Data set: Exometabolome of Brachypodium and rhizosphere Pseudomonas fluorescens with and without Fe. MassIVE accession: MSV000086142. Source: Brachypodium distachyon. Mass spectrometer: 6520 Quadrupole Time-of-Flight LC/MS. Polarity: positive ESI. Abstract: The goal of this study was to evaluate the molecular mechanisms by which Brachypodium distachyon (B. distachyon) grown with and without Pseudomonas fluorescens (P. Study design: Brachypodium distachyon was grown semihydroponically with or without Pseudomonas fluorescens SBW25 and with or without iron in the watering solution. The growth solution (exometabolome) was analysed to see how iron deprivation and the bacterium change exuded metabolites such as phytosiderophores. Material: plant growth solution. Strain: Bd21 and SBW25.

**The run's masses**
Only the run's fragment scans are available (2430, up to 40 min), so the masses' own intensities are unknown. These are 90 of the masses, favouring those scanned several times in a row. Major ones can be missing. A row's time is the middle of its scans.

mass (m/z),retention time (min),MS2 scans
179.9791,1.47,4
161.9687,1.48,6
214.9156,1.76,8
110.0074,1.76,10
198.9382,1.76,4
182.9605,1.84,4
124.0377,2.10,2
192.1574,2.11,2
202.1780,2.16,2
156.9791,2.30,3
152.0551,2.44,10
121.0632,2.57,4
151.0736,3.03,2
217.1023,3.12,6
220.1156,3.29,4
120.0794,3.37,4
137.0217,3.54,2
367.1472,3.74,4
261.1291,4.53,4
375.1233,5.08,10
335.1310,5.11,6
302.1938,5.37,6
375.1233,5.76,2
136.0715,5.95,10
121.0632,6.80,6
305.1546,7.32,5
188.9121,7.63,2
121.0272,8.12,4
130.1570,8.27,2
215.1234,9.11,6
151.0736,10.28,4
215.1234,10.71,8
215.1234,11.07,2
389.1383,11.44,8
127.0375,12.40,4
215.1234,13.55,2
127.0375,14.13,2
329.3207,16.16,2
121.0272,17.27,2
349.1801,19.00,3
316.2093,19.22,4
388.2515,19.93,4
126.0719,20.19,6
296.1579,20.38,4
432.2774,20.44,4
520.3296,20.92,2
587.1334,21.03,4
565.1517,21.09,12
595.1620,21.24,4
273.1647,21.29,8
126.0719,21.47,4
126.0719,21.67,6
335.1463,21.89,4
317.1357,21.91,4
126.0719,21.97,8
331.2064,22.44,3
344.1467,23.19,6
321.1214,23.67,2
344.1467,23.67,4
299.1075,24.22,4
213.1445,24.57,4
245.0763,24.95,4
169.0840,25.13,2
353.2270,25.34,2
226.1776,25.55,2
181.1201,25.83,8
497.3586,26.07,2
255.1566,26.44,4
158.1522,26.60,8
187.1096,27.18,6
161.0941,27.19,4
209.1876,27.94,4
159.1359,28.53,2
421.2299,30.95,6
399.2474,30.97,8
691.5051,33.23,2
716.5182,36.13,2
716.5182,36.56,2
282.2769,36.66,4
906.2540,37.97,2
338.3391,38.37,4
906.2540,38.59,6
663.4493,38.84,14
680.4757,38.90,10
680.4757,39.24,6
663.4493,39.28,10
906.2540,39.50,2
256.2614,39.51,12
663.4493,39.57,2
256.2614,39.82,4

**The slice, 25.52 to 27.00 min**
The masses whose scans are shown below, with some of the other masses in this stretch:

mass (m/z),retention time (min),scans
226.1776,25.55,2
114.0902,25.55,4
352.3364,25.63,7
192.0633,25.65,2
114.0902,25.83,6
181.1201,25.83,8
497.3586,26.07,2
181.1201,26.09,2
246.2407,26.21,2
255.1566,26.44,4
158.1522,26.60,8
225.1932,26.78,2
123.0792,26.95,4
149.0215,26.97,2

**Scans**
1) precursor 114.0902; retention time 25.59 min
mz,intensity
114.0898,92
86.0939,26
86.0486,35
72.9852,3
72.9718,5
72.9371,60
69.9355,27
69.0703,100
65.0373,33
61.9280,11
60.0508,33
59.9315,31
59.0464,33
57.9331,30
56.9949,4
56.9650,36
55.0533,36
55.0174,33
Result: Best ion formula, uncertain: C6H12NO+.

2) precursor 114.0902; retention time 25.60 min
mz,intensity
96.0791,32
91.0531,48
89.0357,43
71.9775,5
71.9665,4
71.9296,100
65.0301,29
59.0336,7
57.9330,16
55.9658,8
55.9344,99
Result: Best ion formula, uncertain: C6H12NO+. Some main peaks are unassigned, so the spectrum may be mixed.

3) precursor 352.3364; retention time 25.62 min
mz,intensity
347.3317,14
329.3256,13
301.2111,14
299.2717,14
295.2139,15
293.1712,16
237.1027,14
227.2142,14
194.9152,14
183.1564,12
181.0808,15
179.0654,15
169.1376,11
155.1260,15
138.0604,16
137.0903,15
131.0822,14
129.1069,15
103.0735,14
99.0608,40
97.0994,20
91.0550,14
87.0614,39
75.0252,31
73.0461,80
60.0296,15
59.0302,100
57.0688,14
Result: Low-mass fragments fit 97.0994 C7H13+, 57.0688 C4H9+. No formula scored well. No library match.

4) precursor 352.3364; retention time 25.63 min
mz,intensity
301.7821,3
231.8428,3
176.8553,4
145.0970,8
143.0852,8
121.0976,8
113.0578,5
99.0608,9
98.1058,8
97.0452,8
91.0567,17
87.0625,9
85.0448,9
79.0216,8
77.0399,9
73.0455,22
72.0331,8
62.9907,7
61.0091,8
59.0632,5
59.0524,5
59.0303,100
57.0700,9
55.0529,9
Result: Low-mass fragments fit 143.0852 C11H11+, 57.0700 C4H9+, 55.0529 C4H7+. No formula scored well. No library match.

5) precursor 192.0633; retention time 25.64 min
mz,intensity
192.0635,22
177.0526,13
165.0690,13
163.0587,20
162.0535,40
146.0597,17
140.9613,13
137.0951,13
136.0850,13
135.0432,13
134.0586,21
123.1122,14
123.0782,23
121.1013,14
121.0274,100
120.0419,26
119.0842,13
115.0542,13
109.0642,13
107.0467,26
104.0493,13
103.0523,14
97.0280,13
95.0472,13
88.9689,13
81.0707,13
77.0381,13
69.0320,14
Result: Best ion formula, uncertain: C10H10NO3+.

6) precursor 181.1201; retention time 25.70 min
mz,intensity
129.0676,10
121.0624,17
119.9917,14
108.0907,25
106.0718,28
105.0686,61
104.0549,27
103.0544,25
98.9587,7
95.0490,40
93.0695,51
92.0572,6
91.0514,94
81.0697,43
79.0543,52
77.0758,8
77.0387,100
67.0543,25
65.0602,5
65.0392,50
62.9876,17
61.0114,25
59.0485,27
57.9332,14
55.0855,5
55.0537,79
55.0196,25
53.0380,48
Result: Best ion formula, uncertain: C11H17O2+.
Annotated peaks:
105.0686: C8H9+
103.0544: C8H7+
95.0490: C6H7O+
93.0695: C7H9+
81.0697: C6H9+
79.0543: C6H7+
77.0387: C6H5+
67.0543: C5H7+
59.0485: C3H7O+
55.0537: C4H7+
53.0380: C4H5+

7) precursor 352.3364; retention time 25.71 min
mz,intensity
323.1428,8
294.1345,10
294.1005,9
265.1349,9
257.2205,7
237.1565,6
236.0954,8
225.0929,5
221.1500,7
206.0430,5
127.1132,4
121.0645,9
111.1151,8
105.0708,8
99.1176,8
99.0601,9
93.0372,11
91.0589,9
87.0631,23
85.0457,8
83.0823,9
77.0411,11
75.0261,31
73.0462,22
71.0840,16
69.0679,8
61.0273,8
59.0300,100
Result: Low-mass fragments fit 121.0645 C8H9O+, 111.1151 C8H15+, 71.0840 C5H11+, 61.0273 C2H5O2+. No formula scored well. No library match.

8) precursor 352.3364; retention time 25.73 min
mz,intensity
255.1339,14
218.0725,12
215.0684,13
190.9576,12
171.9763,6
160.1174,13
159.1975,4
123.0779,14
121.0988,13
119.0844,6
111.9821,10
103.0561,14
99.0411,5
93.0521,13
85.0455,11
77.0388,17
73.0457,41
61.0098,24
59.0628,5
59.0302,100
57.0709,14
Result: Low-mass fragments fit 119.0844 C9H11+, 77.0388 C6H5+. No formula scored well. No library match.

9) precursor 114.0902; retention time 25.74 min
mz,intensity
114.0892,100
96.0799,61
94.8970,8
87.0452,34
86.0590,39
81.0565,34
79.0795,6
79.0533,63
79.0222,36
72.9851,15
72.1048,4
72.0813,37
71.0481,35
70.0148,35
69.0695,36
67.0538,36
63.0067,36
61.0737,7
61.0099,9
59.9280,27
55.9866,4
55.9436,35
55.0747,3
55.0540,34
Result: C6H12NO+; most likely C6H11NO as [M+H]+. No structure assigned.
Possible structures (probability):
Leucine, CC(C)CC(N)C(=O)O as [M+H-H2O]+ (17%)
Caprolactam, OC1=NCCCCC1 as [M+H]+ (10%)
other (73%)
Annotated peaks:
114.0892: C6H12NO+ precursor
96.0799: C6H10N+
86.0590: C4H8NO+
79.0533: C6H7+
71.0481: C4H7O+
69.0695: C5H9+
67.0538: C5H7+
55.0540: C4H7+

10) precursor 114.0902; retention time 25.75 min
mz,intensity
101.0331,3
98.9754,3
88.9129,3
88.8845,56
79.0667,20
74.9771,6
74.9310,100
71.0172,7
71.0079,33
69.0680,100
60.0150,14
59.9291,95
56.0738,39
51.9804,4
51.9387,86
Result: Best ion formula, uncertain: C6H12NO+. Some main peaks are unassigned, so the spectrum may be mixed.

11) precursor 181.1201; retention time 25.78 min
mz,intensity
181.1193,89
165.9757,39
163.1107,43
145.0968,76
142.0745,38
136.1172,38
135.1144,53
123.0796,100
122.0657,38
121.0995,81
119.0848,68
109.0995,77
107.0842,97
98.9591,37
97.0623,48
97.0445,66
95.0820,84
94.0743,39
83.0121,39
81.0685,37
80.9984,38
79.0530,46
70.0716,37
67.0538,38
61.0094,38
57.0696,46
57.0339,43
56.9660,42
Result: Composition C11H17O2+; not identified further.

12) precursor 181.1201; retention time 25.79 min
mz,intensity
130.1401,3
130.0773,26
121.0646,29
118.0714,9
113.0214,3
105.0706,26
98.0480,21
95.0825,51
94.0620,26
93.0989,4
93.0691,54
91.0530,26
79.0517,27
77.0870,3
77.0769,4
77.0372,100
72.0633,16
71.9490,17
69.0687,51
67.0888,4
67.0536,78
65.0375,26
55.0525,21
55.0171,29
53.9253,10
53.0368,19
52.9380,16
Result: C11H17O2+; most likely C11H16O2 as [M+H]+. No structure assigned.
Possible structures for C11H16O2 [M+H]+ (probability):
6-(1-hydroxycyclopentyl)cyclohex-2-en-1-one, O=C1C=CCCC1C1(O)CCCC1 (8%)
spiro[5.5]undecane-2,4-dione, O=C1CC(=O)CC2(CCCCC2)C1 (4%)
other (88%)
Annotated peaks:
130.0773: C10H10+•
121.0646: C8H9O+
93.0691: C7H9+
91.0530: C7H7+
77.0372: C6H5+
69.0687: C5H9+
67.0536: C5H7+
65.0375: C5H5+
55.0171: C3H3O+

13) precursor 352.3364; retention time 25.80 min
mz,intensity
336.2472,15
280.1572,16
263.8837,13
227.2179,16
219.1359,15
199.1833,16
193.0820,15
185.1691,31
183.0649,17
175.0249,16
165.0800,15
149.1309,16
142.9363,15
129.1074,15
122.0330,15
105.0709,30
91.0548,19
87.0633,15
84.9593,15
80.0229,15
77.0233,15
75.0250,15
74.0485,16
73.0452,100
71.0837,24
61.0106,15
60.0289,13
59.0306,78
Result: Low-mass fragments fit 149.1309 C11H17+, 80.0229 C3H2N3+, 77.0233 C2H5O3+. No formula scored well. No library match.

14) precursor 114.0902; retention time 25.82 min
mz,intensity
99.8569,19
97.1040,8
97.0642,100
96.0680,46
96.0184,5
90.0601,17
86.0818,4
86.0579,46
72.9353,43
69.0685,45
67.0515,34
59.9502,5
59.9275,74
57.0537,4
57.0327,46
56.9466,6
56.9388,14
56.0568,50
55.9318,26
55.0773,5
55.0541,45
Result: Composition C6H12NO+; not identified further. Some main peaks are unassigned, so the spectrum may be mixed.

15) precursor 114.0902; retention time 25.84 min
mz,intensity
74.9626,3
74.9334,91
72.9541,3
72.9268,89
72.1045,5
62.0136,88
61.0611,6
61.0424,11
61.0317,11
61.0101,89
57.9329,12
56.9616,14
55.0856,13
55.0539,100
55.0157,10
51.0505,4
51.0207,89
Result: Composition C6H12NO+; not identified further. Some main peaks are unassigned, so the spectrum may be mixed.

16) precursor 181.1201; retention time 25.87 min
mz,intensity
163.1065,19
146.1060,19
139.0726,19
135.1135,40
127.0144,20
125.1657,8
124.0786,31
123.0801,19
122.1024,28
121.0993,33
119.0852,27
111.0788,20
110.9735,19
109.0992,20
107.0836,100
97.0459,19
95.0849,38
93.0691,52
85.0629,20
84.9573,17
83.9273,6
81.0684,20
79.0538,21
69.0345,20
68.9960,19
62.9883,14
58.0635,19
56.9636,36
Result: Composition C11H17O2+; not identified further.
Possible structures for C11H16O2 [M+H]+ (probability):
Dihydroactinidiolide, CC1(C)CCCC2(C)OC(=O)C=C12 (24%)
8a-methyl-3,4,4a,5,6,7-hexahydro-2H-naphthalene-1,8-dione, CC12C(=O)CCCC1CCCC2=O (8%)
2,6-dimethyl-3-oxatricyclo[5.2.1.02,6]decan-4-one, CC12CC(=O)OC1(C)C1CCC2C1 (5%)
7-oxatricyclo[4.3.3.01,6]dodecan-8-one, O=C1CC23CCCCC2(CCC3)O1 (4%)
other (59%)
Annotated peaks:
123.0801: C8H11O+
121.0993: C9H13+
119.0852: C9H11+
111.0788: C7H11O+
109.0992: C8H13+
107.0836: C8H11+
95.0849: C7H11+
93.0691: C7H9+
81.0684: C6H9+
79.0538: C6H7+
68.9960: C3HO2+

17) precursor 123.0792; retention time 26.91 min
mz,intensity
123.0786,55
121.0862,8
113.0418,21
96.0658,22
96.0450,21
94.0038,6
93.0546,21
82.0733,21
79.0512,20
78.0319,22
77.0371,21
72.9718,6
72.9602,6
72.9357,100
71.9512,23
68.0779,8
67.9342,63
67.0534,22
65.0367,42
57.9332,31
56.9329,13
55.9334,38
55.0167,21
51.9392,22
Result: C8H11O+; most likely C8H10O as [M+H]+. No structure assigned. Some main peaks are unassigned, so the spectrum may be mixed.

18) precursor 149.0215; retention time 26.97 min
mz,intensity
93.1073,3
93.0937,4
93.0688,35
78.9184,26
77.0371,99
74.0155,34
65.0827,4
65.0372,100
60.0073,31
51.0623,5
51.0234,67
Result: Best ion formula, uncertain: C8H5O3+. This scan alone may not settle the call.
Annotated peaks:
77.0371: C6H5+
65.0372: C5H5+
51.0234: C4H3+

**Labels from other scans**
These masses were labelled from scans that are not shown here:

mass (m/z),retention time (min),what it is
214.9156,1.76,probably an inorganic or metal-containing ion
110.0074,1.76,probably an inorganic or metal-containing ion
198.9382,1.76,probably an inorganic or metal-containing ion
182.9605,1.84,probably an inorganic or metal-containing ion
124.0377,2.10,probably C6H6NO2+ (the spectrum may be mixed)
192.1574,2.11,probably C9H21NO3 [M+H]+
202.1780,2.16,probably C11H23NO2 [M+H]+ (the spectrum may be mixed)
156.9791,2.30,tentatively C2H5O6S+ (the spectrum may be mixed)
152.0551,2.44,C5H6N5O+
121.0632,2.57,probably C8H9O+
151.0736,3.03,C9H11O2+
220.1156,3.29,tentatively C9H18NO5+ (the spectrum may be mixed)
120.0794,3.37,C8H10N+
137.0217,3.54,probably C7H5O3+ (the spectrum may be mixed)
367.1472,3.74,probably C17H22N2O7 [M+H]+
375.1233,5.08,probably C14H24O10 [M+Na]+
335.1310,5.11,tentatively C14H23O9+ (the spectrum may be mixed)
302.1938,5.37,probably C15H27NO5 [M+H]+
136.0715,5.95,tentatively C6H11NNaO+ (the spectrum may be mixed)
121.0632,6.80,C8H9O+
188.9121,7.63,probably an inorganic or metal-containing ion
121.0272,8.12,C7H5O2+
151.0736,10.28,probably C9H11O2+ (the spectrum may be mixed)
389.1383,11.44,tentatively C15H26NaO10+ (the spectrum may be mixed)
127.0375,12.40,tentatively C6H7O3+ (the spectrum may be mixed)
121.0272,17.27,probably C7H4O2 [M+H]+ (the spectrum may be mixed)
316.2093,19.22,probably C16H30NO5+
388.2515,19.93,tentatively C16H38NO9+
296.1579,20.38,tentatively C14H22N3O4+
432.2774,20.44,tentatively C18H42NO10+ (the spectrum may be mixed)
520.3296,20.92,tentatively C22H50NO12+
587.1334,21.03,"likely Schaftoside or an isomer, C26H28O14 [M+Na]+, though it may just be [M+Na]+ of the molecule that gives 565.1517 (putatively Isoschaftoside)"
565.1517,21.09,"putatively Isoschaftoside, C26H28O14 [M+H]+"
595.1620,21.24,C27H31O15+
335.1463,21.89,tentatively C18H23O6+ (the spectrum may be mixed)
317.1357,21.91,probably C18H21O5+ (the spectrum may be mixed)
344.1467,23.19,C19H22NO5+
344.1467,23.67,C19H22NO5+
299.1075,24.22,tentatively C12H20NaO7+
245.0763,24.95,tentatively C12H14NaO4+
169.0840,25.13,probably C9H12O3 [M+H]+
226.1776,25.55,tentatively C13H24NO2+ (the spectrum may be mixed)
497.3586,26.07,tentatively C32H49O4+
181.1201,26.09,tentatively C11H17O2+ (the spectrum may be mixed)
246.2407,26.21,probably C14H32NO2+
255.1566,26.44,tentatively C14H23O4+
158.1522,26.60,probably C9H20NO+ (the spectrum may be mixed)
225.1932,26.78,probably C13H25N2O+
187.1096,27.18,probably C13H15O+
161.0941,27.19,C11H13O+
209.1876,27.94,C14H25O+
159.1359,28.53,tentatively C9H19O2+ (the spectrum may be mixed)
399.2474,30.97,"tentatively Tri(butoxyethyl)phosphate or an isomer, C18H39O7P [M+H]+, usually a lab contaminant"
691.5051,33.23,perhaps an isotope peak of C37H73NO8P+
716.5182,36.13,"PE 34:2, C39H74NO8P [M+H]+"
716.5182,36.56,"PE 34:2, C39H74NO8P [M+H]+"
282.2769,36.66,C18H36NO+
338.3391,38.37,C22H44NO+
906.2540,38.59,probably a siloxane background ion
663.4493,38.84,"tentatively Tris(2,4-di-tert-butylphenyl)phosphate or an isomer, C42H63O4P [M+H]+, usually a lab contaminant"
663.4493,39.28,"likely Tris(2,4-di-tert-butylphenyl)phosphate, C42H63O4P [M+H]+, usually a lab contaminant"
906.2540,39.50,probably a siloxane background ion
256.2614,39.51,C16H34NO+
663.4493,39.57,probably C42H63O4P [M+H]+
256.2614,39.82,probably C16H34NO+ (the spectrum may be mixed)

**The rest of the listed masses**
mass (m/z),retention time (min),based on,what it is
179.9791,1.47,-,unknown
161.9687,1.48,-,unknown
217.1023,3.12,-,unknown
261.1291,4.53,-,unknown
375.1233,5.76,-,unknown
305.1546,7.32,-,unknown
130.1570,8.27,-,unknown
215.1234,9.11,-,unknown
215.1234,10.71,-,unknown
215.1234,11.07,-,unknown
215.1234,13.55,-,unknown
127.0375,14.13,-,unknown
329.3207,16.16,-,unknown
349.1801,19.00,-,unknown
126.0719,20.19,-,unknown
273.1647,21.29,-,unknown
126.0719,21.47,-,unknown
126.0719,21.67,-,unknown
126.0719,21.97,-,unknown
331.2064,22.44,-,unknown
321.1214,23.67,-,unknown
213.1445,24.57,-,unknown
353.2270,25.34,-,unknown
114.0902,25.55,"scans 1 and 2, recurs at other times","tentatively C6H12NO+ (perhaps background, or a peak's tail)"
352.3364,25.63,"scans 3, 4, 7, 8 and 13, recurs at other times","unknown (perhaps background, or a peak's tail)"
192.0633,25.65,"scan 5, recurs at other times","tentatively C10H10NO3+ (perhaps background, or a peak's tail)"
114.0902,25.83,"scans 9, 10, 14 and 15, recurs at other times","probably C6H11NO [M+H]+ (perhaps background, or a peak's tail)"
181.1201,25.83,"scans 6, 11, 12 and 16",probably C11H16O2 [M+H]+
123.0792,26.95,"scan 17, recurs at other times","probably C8H10O [M+H]+ (the spectrum may be mixed) (perhaps background, or a peak's tail)"
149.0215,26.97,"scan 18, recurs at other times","tentatively C8H5O3+ (perhaps background, or a peak's tail)"
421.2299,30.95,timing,"probably [M+Na]+ of the molecule that gives 399.2474 (tentatively Tri(butoxyethyl)phosphate or an isomer), usually a lab contaminant"
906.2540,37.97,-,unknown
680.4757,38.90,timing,"probably [M+NH4]+ of the molecule that gives 663.4493 (tentatively Tris(2,4-di-tert-butylphenyl)phosphate or an isomer), usually a lab contaminant"
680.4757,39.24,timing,"probably [M+NH4]+ of the molecule that gives 663.4493 (likely Tris(2,4-di-tert-butylphenyl)phosphate), usually a lab contaminant"

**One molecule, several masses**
- At 30.97 min, 2 masses probably come from one molecule, tentatively Tri(butoxyethyl)phosphate or an isomer (C18H39O7P), usually a lab contaminant: 399.2474 [M+H]+ and 421.2299 [M+Na]+.
- At 38.84 min, 2 masses probably come from one molecule, tentatively Tris(2,4-di-tert-butylphenyl)phosphate or an isomer (C42H63O4P), usually a lab contaminant: 663.4493 [M+H]+ and 680.4757 [M+NH4]+.
- At 39.28 min, 2 masses probably come from one molecule, likely Tris(2,4-di-tert-butylphenyl)phosphate (C42H63O4P), usually a lab contaminant: 663.4493 [M+H]+ and 680.4757 [M+NH4]+.